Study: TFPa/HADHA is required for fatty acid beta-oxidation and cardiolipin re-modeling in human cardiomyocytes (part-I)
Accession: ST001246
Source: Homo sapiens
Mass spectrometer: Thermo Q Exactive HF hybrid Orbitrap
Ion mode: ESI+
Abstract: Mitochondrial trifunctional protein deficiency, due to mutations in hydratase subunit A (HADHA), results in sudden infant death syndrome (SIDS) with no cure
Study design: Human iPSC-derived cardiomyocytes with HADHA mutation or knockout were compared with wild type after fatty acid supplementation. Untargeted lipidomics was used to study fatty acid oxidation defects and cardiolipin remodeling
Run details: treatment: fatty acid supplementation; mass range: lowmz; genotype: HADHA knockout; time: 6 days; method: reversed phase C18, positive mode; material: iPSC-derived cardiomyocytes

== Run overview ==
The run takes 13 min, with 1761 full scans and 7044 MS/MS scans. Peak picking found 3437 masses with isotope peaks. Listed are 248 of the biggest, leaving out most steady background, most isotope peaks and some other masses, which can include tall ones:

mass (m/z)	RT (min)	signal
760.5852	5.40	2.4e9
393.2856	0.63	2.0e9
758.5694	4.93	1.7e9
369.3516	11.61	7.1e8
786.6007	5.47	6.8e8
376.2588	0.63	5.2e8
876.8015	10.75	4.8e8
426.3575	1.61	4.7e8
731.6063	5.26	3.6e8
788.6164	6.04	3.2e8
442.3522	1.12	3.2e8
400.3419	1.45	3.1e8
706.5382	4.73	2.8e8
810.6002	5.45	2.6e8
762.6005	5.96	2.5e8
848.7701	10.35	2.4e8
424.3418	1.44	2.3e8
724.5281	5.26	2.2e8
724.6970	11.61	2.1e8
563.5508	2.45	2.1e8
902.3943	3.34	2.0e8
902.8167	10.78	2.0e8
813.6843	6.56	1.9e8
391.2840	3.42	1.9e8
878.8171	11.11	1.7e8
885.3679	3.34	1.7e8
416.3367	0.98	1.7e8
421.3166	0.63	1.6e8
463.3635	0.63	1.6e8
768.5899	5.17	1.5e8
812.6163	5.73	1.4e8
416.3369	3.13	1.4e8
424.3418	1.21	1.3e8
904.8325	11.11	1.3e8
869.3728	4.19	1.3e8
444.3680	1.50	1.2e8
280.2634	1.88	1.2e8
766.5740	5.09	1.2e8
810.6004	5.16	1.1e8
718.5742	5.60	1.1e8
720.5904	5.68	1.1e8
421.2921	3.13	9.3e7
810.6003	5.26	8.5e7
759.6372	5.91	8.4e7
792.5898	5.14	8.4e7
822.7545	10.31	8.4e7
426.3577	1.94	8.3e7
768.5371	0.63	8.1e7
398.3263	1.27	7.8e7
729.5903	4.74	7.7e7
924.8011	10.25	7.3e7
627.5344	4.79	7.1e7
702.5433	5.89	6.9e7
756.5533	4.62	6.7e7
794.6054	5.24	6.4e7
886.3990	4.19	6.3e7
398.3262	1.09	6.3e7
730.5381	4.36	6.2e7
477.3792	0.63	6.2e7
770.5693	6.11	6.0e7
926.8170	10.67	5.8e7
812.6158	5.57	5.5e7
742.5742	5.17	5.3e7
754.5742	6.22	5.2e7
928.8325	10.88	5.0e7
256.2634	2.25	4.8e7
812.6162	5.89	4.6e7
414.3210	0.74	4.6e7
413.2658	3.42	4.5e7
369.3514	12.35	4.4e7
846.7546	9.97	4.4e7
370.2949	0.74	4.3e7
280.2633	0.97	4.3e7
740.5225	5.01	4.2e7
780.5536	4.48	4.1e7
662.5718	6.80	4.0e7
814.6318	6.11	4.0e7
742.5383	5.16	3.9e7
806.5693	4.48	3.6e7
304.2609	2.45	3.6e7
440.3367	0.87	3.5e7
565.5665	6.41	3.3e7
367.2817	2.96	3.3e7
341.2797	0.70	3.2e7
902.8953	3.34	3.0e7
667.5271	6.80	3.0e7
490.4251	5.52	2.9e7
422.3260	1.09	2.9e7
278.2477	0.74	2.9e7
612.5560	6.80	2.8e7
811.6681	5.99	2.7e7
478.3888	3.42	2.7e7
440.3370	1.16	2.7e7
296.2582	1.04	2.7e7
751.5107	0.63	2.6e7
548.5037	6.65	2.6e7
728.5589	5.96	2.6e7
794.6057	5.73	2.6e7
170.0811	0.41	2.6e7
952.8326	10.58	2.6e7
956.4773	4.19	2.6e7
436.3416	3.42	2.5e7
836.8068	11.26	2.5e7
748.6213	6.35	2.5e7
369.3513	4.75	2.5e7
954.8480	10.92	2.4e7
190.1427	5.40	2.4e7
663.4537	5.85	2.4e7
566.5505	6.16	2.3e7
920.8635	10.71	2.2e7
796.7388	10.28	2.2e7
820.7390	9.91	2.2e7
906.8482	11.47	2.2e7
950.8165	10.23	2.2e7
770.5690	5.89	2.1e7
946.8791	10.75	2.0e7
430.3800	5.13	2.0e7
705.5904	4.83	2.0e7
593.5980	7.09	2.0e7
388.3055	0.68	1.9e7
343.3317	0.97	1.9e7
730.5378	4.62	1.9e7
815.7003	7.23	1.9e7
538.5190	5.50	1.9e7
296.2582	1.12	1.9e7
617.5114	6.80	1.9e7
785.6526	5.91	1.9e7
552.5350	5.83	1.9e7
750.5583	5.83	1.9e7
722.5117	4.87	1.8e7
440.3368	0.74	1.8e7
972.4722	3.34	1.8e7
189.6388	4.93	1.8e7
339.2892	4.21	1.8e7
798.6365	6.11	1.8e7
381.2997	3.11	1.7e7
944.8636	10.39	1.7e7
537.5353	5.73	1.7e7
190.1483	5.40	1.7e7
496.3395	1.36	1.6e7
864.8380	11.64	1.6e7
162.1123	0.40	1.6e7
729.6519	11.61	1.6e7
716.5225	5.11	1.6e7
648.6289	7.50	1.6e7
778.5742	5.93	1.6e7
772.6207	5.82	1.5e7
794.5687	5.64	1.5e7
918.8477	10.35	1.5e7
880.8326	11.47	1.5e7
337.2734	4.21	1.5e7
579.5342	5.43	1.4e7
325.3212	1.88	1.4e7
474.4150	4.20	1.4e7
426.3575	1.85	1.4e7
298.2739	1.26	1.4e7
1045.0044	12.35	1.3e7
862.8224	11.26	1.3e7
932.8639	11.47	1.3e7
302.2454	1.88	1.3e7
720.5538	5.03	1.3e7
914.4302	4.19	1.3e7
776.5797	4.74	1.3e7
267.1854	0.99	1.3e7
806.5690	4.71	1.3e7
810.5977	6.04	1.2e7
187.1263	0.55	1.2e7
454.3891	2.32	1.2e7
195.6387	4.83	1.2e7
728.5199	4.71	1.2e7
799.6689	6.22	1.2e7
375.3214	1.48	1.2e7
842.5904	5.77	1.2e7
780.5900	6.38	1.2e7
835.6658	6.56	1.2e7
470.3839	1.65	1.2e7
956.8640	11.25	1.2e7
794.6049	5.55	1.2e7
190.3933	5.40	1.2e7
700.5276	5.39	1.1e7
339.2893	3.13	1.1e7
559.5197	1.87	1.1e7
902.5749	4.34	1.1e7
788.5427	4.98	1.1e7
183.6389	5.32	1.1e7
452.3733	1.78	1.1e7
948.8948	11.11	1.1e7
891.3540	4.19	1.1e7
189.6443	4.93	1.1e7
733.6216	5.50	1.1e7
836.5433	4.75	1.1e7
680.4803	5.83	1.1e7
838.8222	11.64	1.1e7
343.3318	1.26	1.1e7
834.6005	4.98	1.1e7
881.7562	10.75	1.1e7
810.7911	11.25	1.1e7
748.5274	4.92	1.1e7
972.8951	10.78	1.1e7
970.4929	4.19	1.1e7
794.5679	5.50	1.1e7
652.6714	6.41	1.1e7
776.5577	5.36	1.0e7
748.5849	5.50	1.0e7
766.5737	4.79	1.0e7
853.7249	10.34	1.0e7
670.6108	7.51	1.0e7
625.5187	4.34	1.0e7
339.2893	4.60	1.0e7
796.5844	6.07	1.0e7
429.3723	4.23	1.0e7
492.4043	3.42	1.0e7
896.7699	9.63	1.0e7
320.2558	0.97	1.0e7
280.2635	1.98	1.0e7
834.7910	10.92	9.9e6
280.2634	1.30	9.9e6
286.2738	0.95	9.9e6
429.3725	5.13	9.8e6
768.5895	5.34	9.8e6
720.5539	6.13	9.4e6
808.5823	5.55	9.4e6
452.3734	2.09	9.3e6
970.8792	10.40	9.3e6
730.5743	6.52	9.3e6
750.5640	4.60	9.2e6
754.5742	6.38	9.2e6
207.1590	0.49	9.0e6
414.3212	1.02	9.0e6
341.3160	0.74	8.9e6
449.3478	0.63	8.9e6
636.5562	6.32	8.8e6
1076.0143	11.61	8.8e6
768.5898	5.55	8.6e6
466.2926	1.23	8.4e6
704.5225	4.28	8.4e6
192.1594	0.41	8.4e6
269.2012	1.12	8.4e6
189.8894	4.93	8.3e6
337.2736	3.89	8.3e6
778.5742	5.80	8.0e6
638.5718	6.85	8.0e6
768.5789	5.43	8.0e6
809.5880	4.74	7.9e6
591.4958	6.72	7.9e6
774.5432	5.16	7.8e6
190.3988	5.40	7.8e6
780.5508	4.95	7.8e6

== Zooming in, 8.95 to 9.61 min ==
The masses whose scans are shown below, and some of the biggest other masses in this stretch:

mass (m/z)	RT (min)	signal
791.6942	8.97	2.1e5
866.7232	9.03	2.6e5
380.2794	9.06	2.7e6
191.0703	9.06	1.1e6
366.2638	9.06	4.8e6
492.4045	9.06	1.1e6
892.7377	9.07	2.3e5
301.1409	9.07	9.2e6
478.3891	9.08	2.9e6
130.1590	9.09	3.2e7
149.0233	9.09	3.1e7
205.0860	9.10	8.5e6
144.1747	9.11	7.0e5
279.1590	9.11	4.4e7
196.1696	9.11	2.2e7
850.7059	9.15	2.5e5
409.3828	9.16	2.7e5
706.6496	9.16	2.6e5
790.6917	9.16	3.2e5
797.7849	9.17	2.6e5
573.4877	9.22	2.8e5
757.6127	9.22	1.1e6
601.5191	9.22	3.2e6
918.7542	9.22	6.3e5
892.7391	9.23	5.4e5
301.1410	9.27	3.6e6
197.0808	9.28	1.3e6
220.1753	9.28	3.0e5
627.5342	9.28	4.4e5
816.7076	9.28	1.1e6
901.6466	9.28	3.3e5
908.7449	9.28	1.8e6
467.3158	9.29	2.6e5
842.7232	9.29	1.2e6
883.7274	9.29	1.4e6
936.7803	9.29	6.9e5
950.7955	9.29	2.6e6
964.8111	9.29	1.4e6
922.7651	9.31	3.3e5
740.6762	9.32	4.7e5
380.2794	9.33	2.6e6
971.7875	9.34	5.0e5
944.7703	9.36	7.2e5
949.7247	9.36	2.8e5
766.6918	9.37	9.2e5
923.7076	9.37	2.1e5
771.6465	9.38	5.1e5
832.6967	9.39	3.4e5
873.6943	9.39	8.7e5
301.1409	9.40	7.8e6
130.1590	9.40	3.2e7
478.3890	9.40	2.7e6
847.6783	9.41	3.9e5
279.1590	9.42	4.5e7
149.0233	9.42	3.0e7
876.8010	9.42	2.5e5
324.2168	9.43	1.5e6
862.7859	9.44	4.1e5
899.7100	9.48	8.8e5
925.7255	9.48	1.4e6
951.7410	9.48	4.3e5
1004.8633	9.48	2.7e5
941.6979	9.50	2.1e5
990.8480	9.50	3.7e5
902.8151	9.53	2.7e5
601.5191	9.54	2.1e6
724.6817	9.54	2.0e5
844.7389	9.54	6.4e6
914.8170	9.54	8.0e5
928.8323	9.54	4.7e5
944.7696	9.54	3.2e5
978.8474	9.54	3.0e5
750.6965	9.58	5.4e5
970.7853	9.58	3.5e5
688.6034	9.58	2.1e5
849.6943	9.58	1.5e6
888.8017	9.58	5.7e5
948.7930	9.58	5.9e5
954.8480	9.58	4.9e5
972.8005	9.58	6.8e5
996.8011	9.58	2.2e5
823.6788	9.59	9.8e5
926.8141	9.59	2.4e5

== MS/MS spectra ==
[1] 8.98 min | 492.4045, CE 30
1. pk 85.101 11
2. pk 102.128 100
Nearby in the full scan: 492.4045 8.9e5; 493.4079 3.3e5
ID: Tentative composition C30H54NO4+.
Peak assignments:
  m/z 85.101 C6H13+

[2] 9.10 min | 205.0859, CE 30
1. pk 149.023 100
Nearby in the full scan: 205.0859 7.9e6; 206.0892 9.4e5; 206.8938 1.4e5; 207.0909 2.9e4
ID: Ion formula C12H13O3+; adduct and structure open.
Peak assignments:
  m/z 149.023 C8H5O3+ (loss of C4H8)

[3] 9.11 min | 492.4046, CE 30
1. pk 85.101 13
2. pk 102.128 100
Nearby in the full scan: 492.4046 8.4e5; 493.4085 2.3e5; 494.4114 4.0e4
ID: Tentative composition C30H54NO4+.
Peak assignments:
  m/z 102.128 C6H16N+
  m/z 85.101 C6H13+

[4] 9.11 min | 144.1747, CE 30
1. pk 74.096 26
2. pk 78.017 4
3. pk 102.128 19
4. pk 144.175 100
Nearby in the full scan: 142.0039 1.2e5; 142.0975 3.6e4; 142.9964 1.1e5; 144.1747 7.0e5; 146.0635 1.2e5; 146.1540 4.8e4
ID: Likely formula C9H21N ([M+H]+, ion C9H22N+). Class: Organonitrogen compounds.
Peak assignments:
  m/z 144.175 C9H22N+ (precursor)
  m/z 102.128 C6H16N+ (loss of C3H6)
  m/z 74.096 C4H12N+ (loss of C5H10)
Ranked candidates for C9H21N [M+H]+:
  Tripropylamine, CCCN(CCC)CCC (31%)
  N-methyl-N-propylpentan-1-amine, CCCCCN(C)CCC (3%)
  something else (66%)

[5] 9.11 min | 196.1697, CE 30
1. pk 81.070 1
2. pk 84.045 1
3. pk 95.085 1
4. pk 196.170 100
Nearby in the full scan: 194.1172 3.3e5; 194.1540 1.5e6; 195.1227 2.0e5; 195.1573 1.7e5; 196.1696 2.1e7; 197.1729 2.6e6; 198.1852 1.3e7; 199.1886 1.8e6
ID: Ion formula C12H22NO+; adduct and structure open.
Peak assignments:
  m/z 196.170 C12H22NO+ (precursor)
  m/z 95.085 C7H11+
  m/z 84.045 C4H6NO+
  m/z 81.070 C6H9+

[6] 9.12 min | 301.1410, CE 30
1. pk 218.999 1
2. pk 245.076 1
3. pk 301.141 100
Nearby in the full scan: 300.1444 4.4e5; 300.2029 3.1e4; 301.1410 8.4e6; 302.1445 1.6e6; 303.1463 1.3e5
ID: Ion formula C16H22NaO4+; adduct and structure open. This scan alone may not settle the call.

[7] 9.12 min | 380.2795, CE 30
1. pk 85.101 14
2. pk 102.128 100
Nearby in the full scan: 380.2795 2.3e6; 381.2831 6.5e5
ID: Ion formula C22H38NO4+; adduct and structure open.
Peak assignments:
  m/z 102.128 C6H16N+
  m/z 85.101 C6H13+

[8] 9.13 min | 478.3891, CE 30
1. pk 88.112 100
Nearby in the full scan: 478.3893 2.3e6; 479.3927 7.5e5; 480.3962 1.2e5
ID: Ion formula C29H52NO4+; adduct and structure open. Class: Steroids and steroid derivatives.
Peak assignments:
  m/z 88.112 C5H14N+

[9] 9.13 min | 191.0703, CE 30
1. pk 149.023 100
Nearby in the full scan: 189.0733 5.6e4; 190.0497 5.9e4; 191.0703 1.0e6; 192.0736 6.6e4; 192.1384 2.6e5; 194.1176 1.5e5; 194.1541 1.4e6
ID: Ion formula C11H11O3+; adduct and structure open.
Peak assignments:
  m/z 149.023 C8H5O3+ (loss of C3H6)
Ranked candidates for C11H12O4 [M+H-H2O]+:
  2-propoxycarbonylbenzoic acid, CCCOC(=O)c1ccccc1C(=O)O (40%)
  something else (60%)

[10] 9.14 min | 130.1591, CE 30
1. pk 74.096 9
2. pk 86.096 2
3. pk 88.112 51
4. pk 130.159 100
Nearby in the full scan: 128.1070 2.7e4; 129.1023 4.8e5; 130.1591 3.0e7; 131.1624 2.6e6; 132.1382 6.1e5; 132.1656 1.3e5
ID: Ion formula C8H20N+; adduct and structure open. Class: Organonitrogen compounds.
Peak assignments:
  m/z 130.159 C8H20N+ (precursor)
  m/z 88.112 C5H14N+ (loss of C3H6)
  m/z 86.096 C5H12N+ (loss of C3H8)
  m/z 74.096 C4H12N+ (loss of C4H8)

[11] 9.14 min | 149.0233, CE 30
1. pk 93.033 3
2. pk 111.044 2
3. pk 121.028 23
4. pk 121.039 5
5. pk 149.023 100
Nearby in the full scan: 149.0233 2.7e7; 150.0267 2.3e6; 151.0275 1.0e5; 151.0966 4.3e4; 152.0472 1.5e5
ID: Ion formula C8H5O3+; adduct and structure open.
Peak assignments:
  m/z 149.023 C8H5O3+ (precursor)
  m/z 121.028 C7H5O2+ (loss of CO)
  m/z 93.033 C6H5O+ (loss of C2O2)

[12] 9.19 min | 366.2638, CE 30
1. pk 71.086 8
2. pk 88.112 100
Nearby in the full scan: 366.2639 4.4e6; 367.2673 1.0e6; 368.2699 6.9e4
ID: Tentative composition C21H36NO4+.
Peak assignments:
  m/z 88.112 C5H14N+
  m/z 71.086 C5H11+

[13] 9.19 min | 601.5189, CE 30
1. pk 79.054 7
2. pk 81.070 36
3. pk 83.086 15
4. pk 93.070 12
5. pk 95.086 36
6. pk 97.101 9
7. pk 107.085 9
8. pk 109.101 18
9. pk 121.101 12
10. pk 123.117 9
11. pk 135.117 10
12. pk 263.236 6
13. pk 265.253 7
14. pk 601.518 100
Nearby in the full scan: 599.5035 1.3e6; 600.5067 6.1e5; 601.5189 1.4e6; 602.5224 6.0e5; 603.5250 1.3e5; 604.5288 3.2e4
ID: Ion formula C39H69O4+; adduct and structure open. Class: Glycerolipids.
Peak assignments:
  m/z 601.518 C39H69O4+ (precursor)
  m/z 265.253 C18H33O+
  m/z 135.117 C10H15+
  m/z 123.117 C9H15+
  m/z 121.101 C9H13+
  m/z 109.101 C8H13+
  m/z 107.085 C8H11+
  m/z 97.101 C7H13+
  m/z 95.086 C7H11+
  m/z 93.070 C7H9+
  m/z 83.086 C6H11+
  m/z 81.070 C6H9+
  m/z 79.054 C6H7+

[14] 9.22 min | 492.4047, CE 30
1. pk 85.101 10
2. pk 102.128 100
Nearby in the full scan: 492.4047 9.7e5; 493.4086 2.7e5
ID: Tentative composition C30H54NO4+.
Peak assignments:
  m/z 102.128 C6H16N+
  m/z 85.101 C6H13+

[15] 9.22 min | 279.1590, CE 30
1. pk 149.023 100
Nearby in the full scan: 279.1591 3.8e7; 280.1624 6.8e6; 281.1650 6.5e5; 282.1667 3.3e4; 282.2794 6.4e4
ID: [M+H]+ of C16H22O4; a weak lead is Dibutyl phthalate, CCCCOC(=O)c1ccccc1C(=O)OCCCC or something close to it. Class: Benzene and substituted derivatives.
Peak assignments:
  m/z 149.023 C8H5O3+
Ranked candidates for C16H22O4 [M+H]+:
  Dibutyl phthalate, CCCCOC(=O)c1ccccc1C(=O)OCCCC (44%)
  Diisobutyl phthalate, CC(C)COC(=O)c1ccccc1C(=O)OCC(C)C (6%)
  Octyl hydrogen phthalate, CCCCCCCCOC(=O)c1ccccc1C(=O)O (5%)
  something else (45%)

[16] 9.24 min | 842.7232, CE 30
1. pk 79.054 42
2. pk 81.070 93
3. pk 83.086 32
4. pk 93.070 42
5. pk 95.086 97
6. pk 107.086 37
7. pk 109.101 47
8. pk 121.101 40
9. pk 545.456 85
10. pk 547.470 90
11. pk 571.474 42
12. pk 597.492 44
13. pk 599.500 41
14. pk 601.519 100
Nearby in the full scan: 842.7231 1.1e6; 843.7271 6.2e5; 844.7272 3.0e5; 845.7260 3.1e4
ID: [M+NH4]+ of TG 50:5, C53H92O6 (rule-based lipid annotation).
Peak assignments:
  m/z 601.519 C39H69O4+
  m/z 545.456 C35H61O4+
  m/z 121.101 C9H13+
  m/z 109.101 C8H13+
  m/z 107.086 C8H11+
  m/z 95.086 C7H11+
  m/z 93.070 C7H9+
  m/z 83.086 C6H11+
  m/z 81.070 C6H9+
  m/z 79.054 C6H7+

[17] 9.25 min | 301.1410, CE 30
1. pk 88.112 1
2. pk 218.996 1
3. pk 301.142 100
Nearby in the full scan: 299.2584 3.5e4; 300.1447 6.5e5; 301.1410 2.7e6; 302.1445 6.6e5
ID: Ion formula C16H22NaO4+; adduct and structure open. This ion alone may not settle the call.

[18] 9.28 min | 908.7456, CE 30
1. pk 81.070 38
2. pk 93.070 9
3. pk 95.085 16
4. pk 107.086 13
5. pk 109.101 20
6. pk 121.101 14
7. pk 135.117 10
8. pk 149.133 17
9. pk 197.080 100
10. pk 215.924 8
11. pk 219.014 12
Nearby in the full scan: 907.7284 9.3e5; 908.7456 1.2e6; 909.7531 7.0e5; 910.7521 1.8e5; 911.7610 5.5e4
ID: Fragments with one fitting formula: 149.133 C11H17+, 121.101 C9H13+, 109.101 C8H13+, 107.086 C8H11+, 95.085 C7H11+, 93.070 C7H9+, 81.070 C6H9+.

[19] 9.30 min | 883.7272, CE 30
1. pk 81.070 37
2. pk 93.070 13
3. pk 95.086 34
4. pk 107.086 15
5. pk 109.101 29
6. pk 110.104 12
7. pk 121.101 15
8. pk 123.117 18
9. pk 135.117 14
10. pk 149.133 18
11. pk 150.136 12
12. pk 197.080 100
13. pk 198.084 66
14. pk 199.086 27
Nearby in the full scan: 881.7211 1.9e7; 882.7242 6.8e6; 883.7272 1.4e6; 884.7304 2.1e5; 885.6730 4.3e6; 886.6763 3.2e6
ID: Fragments with one fitting formula: 149.133 C11H17+, 135.117 C10H15+, 123.117 C9H15+, 121.101 C9H13+, 109.101 C8H13+, 107.086 C8H11+, 95.086 C7H11+, 93.070 C7H9+, 81.070 C6H9+.

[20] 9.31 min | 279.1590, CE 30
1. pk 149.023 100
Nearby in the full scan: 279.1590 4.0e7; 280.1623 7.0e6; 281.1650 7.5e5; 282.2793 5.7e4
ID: [M+H]+ of C16H22O4; a weak lead is Dibutyl phthalate, CCCCOC(=O)c1ccccc1C(=O)OCCCC or something close to it. Class: Benzene and substituted derivatives.
Peak assignments:
  m/z 149.023 C8H5O3+
Ranked candidates for C16H22O4 [M+H]+:
  Dibutyl phthalate, CCCCOC(=O)c1ccccc1C(=O)OCCCC (44%)
  Diisobutyl phthalate, CC(C)COC(=O)c1ccccc1C(=O)OCC(C)C (6%)
  Octyl hydrogen phthalate, CCCCCCCCOC(=O)c1ccccc1C(=O)O (5%)
  something else (45%)

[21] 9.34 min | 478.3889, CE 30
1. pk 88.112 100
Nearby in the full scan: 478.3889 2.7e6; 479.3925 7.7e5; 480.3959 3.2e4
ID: Tentative composition C29H52NO4+.
Peak assignments:
  m/z 88.112 C5H14N+

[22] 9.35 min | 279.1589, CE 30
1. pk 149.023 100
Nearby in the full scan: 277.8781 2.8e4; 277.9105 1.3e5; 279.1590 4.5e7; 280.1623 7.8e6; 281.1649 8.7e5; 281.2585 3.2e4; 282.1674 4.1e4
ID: [M+H]+ of C16H22O4; a weak lead is Dibutyl phthalate, CCCCOC(=O)c1ccccc1C(=O)OCCCC or something close to it. Class: Benzene and substituted derivatives.
Peak assignments:
  m/z 149.023 C8H5O3+
Ranked candidates for C16H22O4 [M+H]+:
  Dibutyl phthalate, CCCCOC(=O)c1ccccc1C(=O)OCCCC (44%)
  Diisobutyl phthalate, CC(C)COC(=O)c1ccccc1C(=O)OCC(C)C (6%)
  Octyl hydrogen phthalate, CCCCCCCCOC(=O)c1ccccc1C(=O)O (5%)
  something else (45%)

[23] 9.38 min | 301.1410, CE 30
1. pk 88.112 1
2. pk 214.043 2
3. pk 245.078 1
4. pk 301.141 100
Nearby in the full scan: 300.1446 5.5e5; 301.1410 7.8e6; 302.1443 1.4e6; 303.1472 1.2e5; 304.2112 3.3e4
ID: Tentative composition C16H22NaO4+.

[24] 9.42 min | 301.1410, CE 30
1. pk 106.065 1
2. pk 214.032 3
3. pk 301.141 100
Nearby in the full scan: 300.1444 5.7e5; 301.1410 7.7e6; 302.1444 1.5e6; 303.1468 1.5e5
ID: Ion formula C16H22NaO4+; adduct and structure open. This ion alone may not settle the call.

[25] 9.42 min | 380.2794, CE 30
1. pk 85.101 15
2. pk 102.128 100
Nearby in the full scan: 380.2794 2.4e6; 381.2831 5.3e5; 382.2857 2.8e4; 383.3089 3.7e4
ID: Tentative composition C22H38NO4+.
Peak assignments:
  m/z 102.128 C6H16N+
  m/z 85.101 C6H13+

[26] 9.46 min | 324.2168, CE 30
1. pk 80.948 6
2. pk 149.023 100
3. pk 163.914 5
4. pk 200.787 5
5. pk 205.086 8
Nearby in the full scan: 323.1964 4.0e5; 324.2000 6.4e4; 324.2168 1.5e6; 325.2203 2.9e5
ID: Likely formula C18H26O4 ([M+NH4]+, ion C18H30NO4+). Class: Benzene and substituted derivatives.
Peak assignments:
  m/z 149.023 C8H5O3+
Ranked candidates for C18H26O4 [M+NH4]+:
  1-O-butyl 2-O-hexyl benzene-1,2-dicarboxylate, CCCCCCOC(=O)c1ccccc1C(=O)OCCCC (12%)
  something else (88%)

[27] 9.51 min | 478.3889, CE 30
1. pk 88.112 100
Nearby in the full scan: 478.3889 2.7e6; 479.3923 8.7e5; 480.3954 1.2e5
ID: Ion formula C29H52NO4+; adduct and structure open.
Peak assignments:
  m/z 88.112 C5H14N+

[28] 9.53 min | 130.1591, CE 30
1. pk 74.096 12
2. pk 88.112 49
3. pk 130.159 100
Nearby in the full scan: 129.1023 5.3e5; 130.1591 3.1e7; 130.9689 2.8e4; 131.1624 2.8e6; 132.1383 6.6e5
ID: Ion formula C8H20N+; adduct and structure open. Class: Organonitrogen compounds.
Peak assignments:
  m/z 130.159 C8H20N+ (precursor)
  m/z 88.112 C5H14N+ (loss of C3H6)
  m/z 74.096 C4H12N+ (loss of C4H8)

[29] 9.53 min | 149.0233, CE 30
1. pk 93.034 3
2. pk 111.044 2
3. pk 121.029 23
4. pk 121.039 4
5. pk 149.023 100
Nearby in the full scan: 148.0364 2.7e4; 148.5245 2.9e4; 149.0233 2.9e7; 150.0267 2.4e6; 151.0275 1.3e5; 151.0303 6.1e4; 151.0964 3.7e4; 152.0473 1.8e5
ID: Ion formula C8H5O3+; adduct and structure open.
Peak assignments:
  m/z 149.023 C8H5O3+ (precursor)
  m/z 121.029 C7H5O2+ (loss of CO)
  m/z 93.034 C6H5O+ (loss of C2O2)

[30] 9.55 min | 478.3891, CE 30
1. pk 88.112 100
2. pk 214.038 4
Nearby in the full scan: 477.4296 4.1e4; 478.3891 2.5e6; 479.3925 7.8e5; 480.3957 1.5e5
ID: Ion formula C29H52NO4+; adduct and structure open. Class: Steroids and steroid derivatives.
Peak assignments:
  m/z 88.112 C5H14N+

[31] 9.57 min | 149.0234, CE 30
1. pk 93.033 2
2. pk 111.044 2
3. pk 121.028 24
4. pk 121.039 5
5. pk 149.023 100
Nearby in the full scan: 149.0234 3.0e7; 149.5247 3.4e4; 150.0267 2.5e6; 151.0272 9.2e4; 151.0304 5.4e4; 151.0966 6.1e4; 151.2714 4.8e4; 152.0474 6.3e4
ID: Ion formula C8H5O3+; adduct and structure open.
Peak assignments:
  m/z 149.023 C8H5O3+ (precursor)
  m/z 121.028 C7H5O2+ (loss of CO)
  m/z 93.033 C6H5O+ (loss of C2O2)

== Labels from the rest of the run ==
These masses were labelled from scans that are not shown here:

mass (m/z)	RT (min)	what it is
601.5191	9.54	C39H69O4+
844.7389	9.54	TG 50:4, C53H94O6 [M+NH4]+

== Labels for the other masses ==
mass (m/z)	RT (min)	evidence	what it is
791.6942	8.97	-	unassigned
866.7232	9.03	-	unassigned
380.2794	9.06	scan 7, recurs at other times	C22H38NO4+ (perhaps background, or a peak's tail)
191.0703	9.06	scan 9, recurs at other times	C11H11O3+ (perhaps background, or a peak's tail)
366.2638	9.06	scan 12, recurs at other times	tentatively C21H36NO4+ (perhaps background, or a peak's tail)
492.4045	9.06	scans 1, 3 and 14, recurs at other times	tentatively C30H54NO4+ (perhaps background, or a peak's tail)
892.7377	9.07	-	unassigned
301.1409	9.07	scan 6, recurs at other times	probably C16H22NaO4+ (perhaps background, or a peak's tail)
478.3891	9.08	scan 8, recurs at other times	C29H52NO4+ (perhaps background, or a peak's tail)
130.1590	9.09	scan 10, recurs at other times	C8H20N+ (perhaps background, or a peak's tail)
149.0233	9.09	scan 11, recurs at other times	C8H5O3+ (perhaps background, or a peak's tail)
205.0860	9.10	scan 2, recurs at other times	C12H13O3+ (perhaps background, or a peak's tail)
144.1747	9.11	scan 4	probably C9H21N [M+H]+
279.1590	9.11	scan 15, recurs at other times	tentatively Dibutyl phthalate or an isomer, C16H22O4 [M+H]+, usually a lab contaminant (perhaps background, or a peak's tail)
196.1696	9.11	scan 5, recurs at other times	C12H22NO+ (perhaps background, or a peak's tail)
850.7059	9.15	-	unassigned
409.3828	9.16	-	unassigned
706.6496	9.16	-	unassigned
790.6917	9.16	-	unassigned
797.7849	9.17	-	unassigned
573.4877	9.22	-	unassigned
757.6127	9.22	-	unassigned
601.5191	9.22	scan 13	C39H69O4+
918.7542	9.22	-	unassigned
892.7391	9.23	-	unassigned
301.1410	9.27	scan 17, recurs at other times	probably C16H22NaO4+ (perhaps background, or a peak's tail)
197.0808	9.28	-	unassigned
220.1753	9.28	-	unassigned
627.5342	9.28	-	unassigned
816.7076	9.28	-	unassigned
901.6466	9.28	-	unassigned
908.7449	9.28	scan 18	unassigned
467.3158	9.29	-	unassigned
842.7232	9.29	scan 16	TG 50:5, C53H92O6 [M+NH4]+
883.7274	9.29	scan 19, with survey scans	probably an isotope peak of 880.7177
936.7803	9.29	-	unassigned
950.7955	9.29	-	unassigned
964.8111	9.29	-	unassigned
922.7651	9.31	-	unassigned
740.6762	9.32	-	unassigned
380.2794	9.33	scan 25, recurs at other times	tentatively C22H38NO4+ (perhaps background, or a peak's tail)
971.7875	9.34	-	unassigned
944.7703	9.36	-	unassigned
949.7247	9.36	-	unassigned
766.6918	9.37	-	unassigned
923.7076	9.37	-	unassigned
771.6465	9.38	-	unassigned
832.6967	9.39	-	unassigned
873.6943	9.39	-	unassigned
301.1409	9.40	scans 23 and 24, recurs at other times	tentatively C16H22NaO4+ (perhaps background, or a peak's tail)
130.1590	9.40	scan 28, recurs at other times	C8H20N+ (perhaps background, or a peak's tail)
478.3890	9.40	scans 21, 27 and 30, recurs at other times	tentatively C29H52NO4+ (perhaps background, or a peak's tail)
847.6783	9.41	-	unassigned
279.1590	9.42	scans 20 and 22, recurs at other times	tentatively Dibutyl phthalate or an isomer, C16H22O4 [M+H]+, usually a lab contaminant (perhaps background, or a peak's tail)
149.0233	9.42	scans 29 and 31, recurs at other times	C8H5O3+ (perhaps background, or a peak's tail)
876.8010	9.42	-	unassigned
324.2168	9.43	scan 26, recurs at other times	probably C18H26O4 [M+NH4]+ (perhaps background, or a peak's tail)
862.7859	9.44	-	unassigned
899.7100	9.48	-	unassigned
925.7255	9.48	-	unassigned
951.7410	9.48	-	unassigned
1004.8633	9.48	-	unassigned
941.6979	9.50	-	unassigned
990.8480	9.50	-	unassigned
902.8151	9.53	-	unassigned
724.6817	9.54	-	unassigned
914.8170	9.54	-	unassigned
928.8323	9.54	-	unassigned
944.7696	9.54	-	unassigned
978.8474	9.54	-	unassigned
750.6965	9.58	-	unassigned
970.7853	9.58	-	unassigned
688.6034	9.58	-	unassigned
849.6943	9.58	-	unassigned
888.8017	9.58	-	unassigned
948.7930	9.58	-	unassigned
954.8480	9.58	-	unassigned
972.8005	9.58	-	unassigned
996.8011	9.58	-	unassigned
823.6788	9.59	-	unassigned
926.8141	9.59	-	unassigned